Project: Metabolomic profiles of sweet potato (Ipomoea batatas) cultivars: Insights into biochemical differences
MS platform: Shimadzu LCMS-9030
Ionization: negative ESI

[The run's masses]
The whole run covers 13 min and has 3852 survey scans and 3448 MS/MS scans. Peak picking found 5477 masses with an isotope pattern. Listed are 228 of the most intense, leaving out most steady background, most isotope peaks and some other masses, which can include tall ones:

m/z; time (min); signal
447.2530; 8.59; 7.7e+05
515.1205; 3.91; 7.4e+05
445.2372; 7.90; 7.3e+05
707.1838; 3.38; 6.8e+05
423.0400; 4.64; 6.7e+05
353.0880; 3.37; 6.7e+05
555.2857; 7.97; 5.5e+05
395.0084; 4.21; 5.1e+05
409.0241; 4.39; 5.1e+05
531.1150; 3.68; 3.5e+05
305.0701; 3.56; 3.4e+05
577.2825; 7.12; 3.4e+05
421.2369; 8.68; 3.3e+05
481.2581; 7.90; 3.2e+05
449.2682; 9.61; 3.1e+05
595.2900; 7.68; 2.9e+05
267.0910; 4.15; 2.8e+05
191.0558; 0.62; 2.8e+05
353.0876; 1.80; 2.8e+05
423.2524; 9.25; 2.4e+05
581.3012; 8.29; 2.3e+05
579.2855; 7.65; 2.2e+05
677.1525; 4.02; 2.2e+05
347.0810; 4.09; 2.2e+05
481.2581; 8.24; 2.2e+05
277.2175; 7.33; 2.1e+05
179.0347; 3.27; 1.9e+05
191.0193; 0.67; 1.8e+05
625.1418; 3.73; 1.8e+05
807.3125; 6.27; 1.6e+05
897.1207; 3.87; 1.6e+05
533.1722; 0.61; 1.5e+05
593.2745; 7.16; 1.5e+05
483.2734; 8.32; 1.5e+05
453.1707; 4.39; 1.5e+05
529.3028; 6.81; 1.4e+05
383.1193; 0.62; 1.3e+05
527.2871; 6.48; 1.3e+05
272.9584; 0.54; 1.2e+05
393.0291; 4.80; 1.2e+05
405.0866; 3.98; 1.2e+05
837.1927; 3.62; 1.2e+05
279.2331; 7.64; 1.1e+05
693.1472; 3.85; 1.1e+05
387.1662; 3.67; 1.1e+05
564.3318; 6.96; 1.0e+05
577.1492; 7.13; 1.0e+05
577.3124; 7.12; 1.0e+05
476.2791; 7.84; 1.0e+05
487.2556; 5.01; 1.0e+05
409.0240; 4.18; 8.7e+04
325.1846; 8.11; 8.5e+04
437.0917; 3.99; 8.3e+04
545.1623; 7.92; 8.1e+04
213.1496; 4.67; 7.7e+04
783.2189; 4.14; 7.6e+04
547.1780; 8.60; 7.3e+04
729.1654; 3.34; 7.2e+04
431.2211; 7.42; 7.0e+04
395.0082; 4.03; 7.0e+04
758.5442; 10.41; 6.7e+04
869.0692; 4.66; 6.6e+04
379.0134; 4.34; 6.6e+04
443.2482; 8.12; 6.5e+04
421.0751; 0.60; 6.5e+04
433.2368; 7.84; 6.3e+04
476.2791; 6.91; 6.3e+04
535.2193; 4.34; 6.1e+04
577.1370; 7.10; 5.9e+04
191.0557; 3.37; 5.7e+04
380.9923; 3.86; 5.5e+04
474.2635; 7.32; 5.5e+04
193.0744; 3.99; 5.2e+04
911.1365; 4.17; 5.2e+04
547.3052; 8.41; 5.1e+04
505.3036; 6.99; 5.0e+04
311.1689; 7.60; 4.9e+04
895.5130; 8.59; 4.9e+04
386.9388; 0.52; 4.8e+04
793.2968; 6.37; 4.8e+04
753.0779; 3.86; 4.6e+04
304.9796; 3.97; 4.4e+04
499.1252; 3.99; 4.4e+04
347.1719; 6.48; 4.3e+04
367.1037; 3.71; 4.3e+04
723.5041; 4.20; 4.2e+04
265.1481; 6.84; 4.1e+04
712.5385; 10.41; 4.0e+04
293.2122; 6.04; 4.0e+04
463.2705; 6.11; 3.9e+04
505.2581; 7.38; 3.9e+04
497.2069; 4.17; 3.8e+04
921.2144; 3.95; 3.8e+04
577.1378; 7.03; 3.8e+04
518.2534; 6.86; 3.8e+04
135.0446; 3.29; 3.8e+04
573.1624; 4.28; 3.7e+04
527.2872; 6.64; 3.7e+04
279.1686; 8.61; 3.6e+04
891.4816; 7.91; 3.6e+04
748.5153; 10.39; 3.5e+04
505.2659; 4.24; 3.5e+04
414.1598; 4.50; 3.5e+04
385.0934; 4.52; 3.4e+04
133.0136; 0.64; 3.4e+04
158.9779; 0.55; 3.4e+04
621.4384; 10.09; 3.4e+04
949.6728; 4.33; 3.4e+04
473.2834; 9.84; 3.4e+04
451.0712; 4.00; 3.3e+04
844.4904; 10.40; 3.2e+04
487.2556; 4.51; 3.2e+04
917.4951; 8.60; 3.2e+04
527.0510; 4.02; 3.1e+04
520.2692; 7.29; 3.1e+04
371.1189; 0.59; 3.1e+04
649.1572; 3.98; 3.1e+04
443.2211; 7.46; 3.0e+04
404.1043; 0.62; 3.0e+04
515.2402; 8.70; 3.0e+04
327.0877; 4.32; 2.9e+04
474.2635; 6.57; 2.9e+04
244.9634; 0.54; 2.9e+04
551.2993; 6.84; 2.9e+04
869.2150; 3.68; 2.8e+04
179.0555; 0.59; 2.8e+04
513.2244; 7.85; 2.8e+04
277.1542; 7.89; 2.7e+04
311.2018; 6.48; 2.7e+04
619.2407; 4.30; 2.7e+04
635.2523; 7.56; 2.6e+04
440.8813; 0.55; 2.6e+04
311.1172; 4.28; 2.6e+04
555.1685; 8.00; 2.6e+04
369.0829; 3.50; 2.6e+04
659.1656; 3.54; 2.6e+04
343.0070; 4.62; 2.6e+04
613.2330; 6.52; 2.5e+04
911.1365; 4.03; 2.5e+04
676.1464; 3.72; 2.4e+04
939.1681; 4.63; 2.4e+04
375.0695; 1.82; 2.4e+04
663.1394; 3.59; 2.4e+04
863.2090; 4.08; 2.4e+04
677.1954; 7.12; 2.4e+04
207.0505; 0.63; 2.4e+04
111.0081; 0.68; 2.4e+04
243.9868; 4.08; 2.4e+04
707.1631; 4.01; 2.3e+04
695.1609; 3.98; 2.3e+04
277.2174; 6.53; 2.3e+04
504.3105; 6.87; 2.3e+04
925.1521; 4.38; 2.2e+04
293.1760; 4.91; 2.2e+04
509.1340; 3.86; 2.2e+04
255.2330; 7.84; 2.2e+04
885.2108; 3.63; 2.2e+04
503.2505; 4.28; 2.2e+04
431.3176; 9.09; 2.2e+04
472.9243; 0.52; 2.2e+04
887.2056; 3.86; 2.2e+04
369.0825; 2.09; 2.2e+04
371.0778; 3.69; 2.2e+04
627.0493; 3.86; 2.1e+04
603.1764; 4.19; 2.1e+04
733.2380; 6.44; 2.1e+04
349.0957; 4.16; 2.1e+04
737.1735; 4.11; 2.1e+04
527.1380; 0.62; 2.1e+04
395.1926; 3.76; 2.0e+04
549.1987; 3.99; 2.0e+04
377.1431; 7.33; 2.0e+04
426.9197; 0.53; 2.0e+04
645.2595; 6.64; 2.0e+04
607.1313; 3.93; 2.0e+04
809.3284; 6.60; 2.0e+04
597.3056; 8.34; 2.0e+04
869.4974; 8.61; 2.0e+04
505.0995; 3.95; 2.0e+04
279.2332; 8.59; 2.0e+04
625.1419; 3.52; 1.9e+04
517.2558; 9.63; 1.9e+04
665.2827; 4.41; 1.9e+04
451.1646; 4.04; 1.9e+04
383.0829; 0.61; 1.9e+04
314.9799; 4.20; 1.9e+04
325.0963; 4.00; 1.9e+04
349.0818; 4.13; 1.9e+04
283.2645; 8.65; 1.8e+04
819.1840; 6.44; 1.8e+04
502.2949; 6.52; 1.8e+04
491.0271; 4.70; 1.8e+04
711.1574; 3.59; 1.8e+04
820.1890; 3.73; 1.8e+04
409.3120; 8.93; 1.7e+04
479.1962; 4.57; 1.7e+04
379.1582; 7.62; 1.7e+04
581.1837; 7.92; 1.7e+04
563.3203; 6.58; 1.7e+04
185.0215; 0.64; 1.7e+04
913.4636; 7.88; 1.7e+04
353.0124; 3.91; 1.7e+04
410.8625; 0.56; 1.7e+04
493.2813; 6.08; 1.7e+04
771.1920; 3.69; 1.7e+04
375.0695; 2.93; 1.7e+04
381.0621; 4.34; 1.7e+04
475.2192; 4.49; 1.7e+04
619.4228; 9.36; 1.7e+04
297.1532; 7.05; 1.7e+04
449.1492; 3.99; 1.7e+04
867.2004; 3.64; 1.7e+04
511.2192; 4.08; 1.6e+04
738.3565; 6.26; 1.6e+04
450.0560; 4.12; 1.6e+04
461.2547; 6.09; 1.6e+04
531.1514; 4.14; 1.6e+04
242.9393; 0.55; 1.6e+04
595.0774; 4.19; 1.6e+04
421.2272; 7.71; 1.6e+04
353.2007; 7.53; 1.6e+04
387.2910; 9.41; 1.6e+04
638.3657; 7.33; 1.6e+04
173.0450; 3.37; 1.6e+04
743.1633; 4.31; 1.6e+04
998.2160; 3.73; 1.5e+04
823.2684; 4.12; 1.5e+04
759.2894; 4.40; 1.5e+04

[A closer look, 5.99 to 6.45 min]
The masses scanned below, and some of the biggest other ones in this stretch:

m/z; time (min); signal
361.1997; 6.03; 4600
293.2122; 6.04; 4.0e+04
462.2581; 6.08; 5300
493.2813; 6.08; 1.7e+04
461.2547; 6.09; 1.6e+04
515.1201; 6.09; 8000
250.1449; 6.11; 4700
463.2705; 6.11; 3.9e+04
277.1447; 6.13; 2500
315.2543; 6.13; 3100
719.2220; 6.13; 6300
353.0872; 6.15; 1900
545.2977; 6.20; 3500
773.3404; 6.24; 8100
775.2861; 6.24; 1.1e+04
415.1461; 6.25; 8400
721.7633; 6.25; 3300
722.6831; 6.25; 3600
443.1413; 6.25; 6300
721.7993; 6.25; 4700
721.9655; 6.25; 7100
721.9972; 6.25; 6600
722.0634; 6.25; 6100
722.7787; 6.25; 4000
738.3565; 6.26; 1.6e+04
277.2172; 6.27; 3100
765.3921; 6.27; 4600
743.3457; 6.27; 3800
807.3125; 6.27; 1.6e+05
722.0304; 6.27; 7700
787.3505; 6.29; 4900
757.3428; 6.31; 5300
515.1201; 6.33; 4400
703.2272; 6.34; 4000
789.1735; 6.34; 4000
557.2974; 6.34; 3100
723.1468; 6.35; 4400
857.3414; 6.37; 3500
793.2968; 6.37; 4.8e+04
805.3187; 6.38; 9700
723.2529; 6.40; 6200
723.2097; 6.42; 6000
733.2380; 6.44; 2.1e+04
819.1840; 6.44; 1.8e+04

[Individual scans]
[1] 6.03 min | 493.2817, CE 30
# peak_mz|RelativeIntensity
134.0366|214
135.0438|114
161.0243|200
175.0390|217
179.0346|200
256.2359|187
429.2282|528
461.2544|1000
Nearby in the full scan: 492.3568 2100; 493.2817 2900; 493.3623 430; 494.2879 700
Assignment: Likely formula C27H42O8 ([M-H]-, ion C27H41O8-). (p = 0.72).
Peak assignments:
  m/z 134.0366 C8H6O2-•
  m/z 161.0243 C9H5O3-
  m/z 175.0390 C10H7O3-
  m/z 179.0346 C9H7O4-
  m/z 429.2282 C25H33O6-
  m/z 461.2544 C26H37O7- loss of CH4O

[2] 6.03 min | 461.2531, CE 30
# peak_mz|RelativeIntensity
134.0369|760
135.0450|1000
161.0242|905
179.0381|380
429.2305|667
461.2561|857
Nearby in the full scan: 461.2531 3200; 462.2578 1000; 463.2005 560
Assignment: Comes out with scan 1, which has this ion among its fragments, so it may be a piece broken off in the ion source. Going by this scan only: Best ion formula, uncertain: C26H37O7-. (p = 0.53).
Peak assignments:
  m/z 134.0369 C8H6O2-•
  m/z 135.0450 C8H7O2-
  m/z 161.0242 C9H5O3-
  m/z 461.2561 C26H37O7- precursor

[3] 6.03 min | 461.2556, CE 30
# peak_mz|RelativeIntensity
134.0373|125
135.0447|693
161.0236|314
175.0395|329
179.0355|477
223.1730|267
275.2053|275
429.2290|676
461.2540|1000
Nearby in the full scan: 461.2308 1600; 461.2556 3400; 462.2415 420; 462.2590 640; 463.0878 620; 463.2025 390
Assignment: Comes out with scan 1, which has this ion among its fragments, so it may be a piece formed before the scan. Without that clue: Best ion formula, uncertain: C26H37O7-. (p = 0.51).
Peak assignments:
  m/z 134.0373 C8H6O2-•
  m/z 135.0447 C8H7O2-
  m/z 161.0236 C9H5O3-
  m/z 175.0395 C10H7O3-
  m/z 179.0355 C9H7O4-
  m/z 429.2290 C25H33O6- loss of CH4O
  m/z 461.2540 C26H37O7- precursor

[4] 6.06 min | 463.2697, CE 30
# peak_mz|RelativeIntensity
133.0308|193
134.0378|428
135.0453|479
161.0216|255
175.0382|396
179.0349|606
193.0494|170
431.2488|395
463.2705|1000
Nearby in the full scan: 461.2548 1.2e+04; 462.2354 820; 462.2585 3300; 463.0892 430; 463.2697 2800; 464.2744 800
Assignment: Best ion formula, uncertain: C26H39O7-. This scan alone may not settle the call. (p = 0.80).
Peak assignments:
  m/z 134.0378 C8H6O2-•
  m/z 135.0453 C8H7O2-
  m/z 179.0349 C9H7O4-
  m/z 193.0494 C10H9O4-
  m/z 463.2705 C26H39O7- precursor

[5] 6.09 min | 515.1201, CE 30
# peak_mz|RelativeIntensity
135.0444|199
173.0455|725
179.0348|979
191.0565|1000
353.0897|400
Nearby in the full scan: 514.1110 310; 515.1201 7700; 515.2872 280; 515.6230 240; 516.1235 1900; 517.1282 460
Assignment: [M-H]- of C25H24O12, probably 3,4-di-O-caffeoylquinic acid, O=C(C=Cc1ccc(O)c(O)c1)OC1CC(O)(C(=O)O)CC(O)C1OC(=O)C=Cc1ccc(O)c(O)c1. (p = 0.70). Class: Organooxygen compounds.
Peak assignments:
  m/z 135.0444 C8H7O2- (piece *C=Cc1ccc(O)c(O)c1)
  m/z 173.0455 C7H9O5-
  m/z 179.0348 C9H7O4- caffeate
  m/z 191.0565 C7H11O6- quinate
Candidates for C25H24O12 [M-H]-, with the chance of each:
  3,4-di-O-caffeoylquinic acid, O=C(C=Cc1ccc(O)c(O)c1)OC1CC(O)(C(=O)O)CC(O)C1OC(=O)C=Cc1ccc(O)c(O)c1, p=0.70
  Isochlorogenic acid A, O=C(C=Cc1ccc(O)c(O)c1)OC1CC(O)(C(=O)O)CC(OC(=O)C=Cc2ccc(O)c(O)c2)C1O, p=0.05
  other, p=0.25

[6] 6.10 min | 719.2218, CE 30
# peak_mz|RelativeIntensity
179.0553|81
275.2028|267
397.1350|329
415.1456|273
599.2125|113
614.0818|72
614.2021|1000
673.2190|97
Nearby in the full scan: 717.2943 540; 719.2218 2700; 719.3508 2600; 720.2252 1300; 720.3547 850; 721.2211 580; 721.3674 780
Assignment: Formula candidates: C45H36O7P-, score 0.32. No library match.

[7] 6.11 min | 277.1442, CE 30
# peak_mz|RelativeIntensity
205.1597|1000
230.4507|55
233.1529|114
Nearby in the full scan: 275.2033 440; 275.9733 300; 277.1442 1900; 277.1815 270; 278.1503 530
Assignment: The ion is C16H21O4-. (p = 1.00).
Peak assignments:
  m/z 205.1597 C14H21O- loss of C2O3
  m/z 233.1529 C15H21O2- loss of CO2

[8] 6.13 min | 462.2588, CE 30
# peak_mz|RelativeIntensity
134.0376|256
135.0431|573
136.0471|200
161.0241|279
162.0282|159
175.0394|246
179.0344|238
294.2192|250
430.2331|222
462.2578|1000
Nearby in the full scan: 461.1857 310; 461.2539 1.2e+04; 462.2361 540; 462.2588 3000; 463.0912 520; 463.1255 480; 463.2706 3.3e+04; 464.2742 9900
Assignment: Best ion formula, uncertain: C26H37O7-. The selected precursor is its M+1 isotope peak. (p = 0.78)

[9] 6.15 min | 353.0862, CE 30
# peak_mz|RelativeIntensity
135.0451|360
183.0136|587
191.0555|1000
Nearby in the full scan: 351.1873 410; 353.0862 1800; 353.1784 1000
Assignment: Likely Chlorogenic Acid, O=C(C=Cc1ccc(O)c(O)c1)OC1CC(O)(C(=O)O)CC(O)C1O or a close isomer (C16H18O9, [M-H]-). (p = 0.75). Class: Cinnamic acids and derivatives.
Peak assignments:
  m/z 135.0451 C8H7O2-
  m/z 183.0136 C4H7O8-
  m/z 191.0555 C7H11O6-
Candidates for C16H18O9 [M-H]-, with the chance of each:
  Chlorogenic Acid, O=C(C=Cc1ccc(O)c(O)c1)OC1CC(O)(C(=O)O)CC(O)C1O, p=0.21
  other, p=0.79

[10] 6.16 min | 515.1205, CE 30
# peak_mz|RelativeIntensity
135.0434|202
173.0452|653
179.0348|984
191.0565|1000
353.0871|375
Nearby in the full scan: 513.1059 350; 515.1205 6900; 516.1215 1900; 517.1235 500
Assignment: [M-H]- of C25H24O12, probably 3,4-di-O-caffeoylquinic acid, O=C(C=Cc1ccc(O)c(O)c1)OC1CC(O)(C(=O)O)CC(O)C1OC(=O)C=Cc1ccc(O)c(O)c1. (p = 0.70). Class: Organooxygen compounds.
Peak assignments:
  m/z 173.0452 C7H9O5-
  m/z 179.0348 C9H7O4- caffeate
  m/z 191.0565 C7H11O6- quinate
  m/z 353.0871 C16H17O9-
Candidates for C25H24O12 [M-H]-, with the chance of each:
  3,4-di-O-caffeoylquinic acid, O=C(C=Cc1ccc(O)c(O)c1)OC1CC(O)(C(=O)O)CC(O)C1OC(=O)C=Cc1ccc(O)c(O)c1, p=0.70
  Isochlorogenic acid A, O=C(C=Cc1ccc(O)c(O)c1)OC1CC(O)(C(=O)O)CC(OC(=O)C=Cc2ccc(O)c(O)c2)C1O, p=0.05
  other, p=0.25

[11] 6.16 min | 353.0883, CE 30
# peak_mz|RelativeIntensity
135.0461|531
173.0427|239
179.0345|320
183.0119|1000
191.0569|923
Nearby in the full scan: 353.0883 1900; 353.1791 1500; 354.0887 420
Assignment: The ion is C16H17O9-. This scan alone may not settle the call.

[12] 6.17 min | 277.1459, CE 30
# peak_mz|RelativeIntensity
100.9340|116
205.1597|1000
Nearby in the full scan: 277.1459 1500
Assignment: The ion is C16H21O4-. This scan alone may not settle the call. (p = 0.95).
Peak assignments:
  m/z 205.1597 C14H21O- loss of C2O3

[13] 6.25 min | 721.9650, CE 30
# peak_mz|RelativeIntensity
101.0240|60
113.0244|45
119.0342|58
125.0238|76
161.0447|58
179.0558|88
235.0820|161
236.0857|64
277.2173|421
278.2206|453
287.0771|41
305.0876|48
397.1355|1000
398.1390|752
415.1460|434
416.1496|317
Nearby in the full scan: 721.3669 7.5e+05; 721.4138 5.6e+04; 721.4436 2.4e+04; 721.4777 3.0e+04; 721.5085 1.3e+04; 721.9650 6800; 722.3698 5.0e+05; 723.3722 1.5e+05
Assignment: Reads as multiply charged ion. This ion alone may not settle the call. (p = 0.90) The spectrum may be mixed.

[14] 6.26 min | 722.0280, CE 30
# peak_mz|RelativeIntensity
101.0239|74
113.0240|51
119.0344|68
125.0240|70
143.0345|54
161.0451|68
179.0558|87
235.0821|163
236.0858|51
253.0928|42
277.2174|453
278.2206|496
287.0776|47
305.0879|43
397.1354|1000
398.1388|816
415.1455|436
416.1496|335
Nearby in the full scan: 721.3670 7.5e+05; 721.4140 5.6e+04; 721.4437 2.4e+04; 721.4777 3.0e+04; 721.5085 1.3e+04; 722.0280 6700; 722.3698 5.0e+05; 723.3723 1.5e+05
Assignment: Low-mass fragments fit 113.0240 C5H5O3-, 101.0239 C4H5O3-. No formula scored well. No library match. The spectrum may be mixed.

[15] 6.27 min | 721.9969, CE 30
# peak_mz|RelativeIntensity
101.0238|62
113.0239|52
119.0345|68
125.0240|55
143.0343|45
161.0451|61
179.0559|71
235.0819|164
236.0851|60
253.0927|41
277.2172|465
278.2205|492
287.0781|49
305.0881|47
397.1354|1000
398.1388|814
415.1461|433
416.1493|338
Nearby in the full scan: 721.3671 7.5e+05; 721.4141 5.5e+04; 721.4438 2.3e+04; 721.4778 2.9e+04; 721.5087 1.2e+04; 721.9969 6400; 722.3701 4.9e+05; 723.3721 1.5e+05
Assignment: Low-mass fragments fit 113.0239 C5H5O3-, 101.0238 C4H5O3-. No formula scored well. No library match. The spectrum may be mixed.

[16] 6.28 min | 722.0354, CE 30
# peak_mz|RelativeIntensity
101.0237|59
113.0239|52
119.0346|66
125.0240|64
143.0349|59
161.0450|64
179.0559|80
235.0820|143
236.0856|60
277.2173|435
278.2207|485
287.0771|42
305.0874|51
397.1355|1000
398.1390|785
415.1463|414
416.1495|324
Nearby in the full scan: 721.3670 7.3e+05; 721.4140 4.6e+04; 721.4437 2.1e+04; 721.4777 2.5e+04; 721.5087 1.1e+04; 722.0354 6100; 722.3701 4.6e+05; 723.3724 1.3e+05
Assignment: Low-mass fragments fit 113.0239 C5H5O3-, 101.0237 C4H5O3-. No formula scored well. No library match. The spectrum may be mixed.

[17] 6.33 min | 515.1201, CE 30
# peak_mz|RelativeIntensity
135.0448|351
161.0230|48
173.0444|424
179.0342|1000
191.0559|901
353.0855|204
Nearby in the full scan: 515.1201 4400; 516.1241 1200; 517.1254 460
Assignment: [M-H]- of C25H24O12, probably 3,4-di-O-caffeoylquinic acid, O=C(C=Cc1ccc(O)c(O)c1)OC1CC(O)(C(=O)O)CC(O)C1OC(=O)C=Cc1ccc(O)c(O)c1. (p = 0.70). Class: Organooxygen compounds.
Peak assignments:
  m/z 135.0448 C8H7O2- (piece *C=Cc1ccc(O)c(O)c1)
  m/z 173.0444 C7H9O5-
  m/z 179.0342 C9H7O4- caffeate
  m/z 191.0559 C7H11O6- quinate
  m/z 353.0855 C16H17O9-
Candidates for C25H24O12 [M-H]-, with the chance of each:
  3,4-di-O-caffeoylquinic acid, O=C(C=Cc1ccc(O)c(O)c1)OC1CC(O)(C(=O)O)CC(O)C1OC(=O)C=Cc1ccc(O)c(O)c1, p=0.70
  Isochlorogenic acid A, O=C(C=Cc1ccc(O)c(O)c1)OC1CC(O)(C(=O)O)CC(OC(=O)C=Cc2ccc(O)c(O)c2)C1O, p=0.05
  other, p=0.25

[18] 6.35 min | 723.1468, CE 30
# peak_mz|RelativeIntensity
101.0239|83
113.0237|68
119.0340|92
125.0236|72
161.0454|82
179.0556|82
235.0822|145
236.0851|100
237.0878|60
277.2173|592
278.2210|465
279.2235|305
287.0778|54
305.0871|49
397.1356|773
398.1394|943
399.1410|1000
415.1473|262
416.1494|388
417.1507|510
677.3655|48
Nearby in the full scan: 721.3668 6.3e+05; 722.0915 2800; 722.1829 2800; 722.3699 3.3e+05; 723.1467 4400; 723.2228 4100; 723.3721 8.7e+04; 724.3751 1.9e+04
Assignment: Low-mass fragments fit 113.0237 C5H5O3-, 101.0239 C4H5O3-. No formula scored well. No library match. The spectrum may be mixed.

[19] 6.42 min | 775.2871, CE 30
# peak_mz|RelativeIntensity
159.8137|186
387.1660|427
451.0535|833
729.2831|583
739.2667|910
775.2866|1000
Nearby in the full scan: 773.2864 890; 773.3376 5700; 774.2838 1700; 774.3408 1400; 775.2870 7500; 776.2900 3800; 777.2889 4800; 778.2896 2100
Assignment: Neutral losses: 2 H2O to 739.2667, CH2O2 to 729.2831. No formula scored well. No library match.

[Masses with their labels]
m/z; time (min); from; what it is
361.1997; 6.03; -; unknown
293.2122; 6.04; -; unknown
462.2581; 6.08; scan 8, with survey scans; probably an isotope peak of 461.2547
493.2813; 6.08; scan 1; probably C27H42O8 [M-H]-
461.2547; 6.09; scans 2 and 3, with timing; C26H37O7-, probably an in-source fragment of the molecule that gives 493.2813 (C27H42O8)
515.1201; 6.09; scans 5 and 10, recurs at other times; likely 3,4-di-O-caffeoylquinic acid, C25H24O12 [M-H]- (perhaps background, or a peak's tail)
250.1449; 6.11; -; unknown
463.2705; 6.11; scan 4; tentatively C26H39O7-
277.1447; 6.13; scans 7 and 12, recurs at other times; C16H21O4- (perhaps background, or a peak's tail)
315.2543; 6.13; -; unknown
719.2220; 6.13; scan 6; unknown
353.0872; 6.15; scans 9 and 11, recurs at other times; likely Chlorogenic Acid or an isomer, C16H18O9 [M-H]- (perhaps background, or a peak's tail)
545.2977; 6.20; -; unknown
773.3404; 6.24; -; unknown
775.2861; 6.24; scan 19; unknown
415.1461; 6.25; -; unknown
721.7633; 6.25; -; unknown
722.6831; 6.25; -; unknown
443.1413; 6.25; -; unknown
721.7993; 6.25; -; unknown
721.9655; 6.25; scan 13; probably a multiply charged ion
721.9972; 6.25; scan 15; unknown
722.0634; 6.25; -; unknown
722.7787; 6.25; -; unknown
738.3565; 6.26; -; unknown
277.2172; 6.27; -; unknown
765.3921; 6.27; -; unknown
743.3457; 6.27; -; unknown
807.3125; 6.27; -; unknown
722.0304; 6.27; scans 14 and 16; unknown
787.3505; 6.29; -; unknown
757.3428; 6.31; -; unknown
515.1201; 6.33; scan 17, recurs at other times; likely 3,4-di-O-caffeoylquinic acid, C25H24O12 [M-H]- (perhaps background, or a peak's tail)
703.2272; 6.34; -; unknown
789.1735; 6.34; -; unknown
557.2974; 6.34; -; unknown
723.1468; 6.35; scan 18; unknown
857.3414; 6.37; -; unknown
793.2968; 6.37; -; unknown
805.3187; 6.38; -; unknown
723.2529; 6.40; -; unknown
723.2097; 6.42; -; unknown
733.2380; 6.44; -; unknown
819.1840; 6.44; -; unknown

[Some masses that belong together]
- At 6.08 min, 2 masses probably come from one molecule, C27H42O8: 493.2813 [M-H]- and 461.2547 fragment.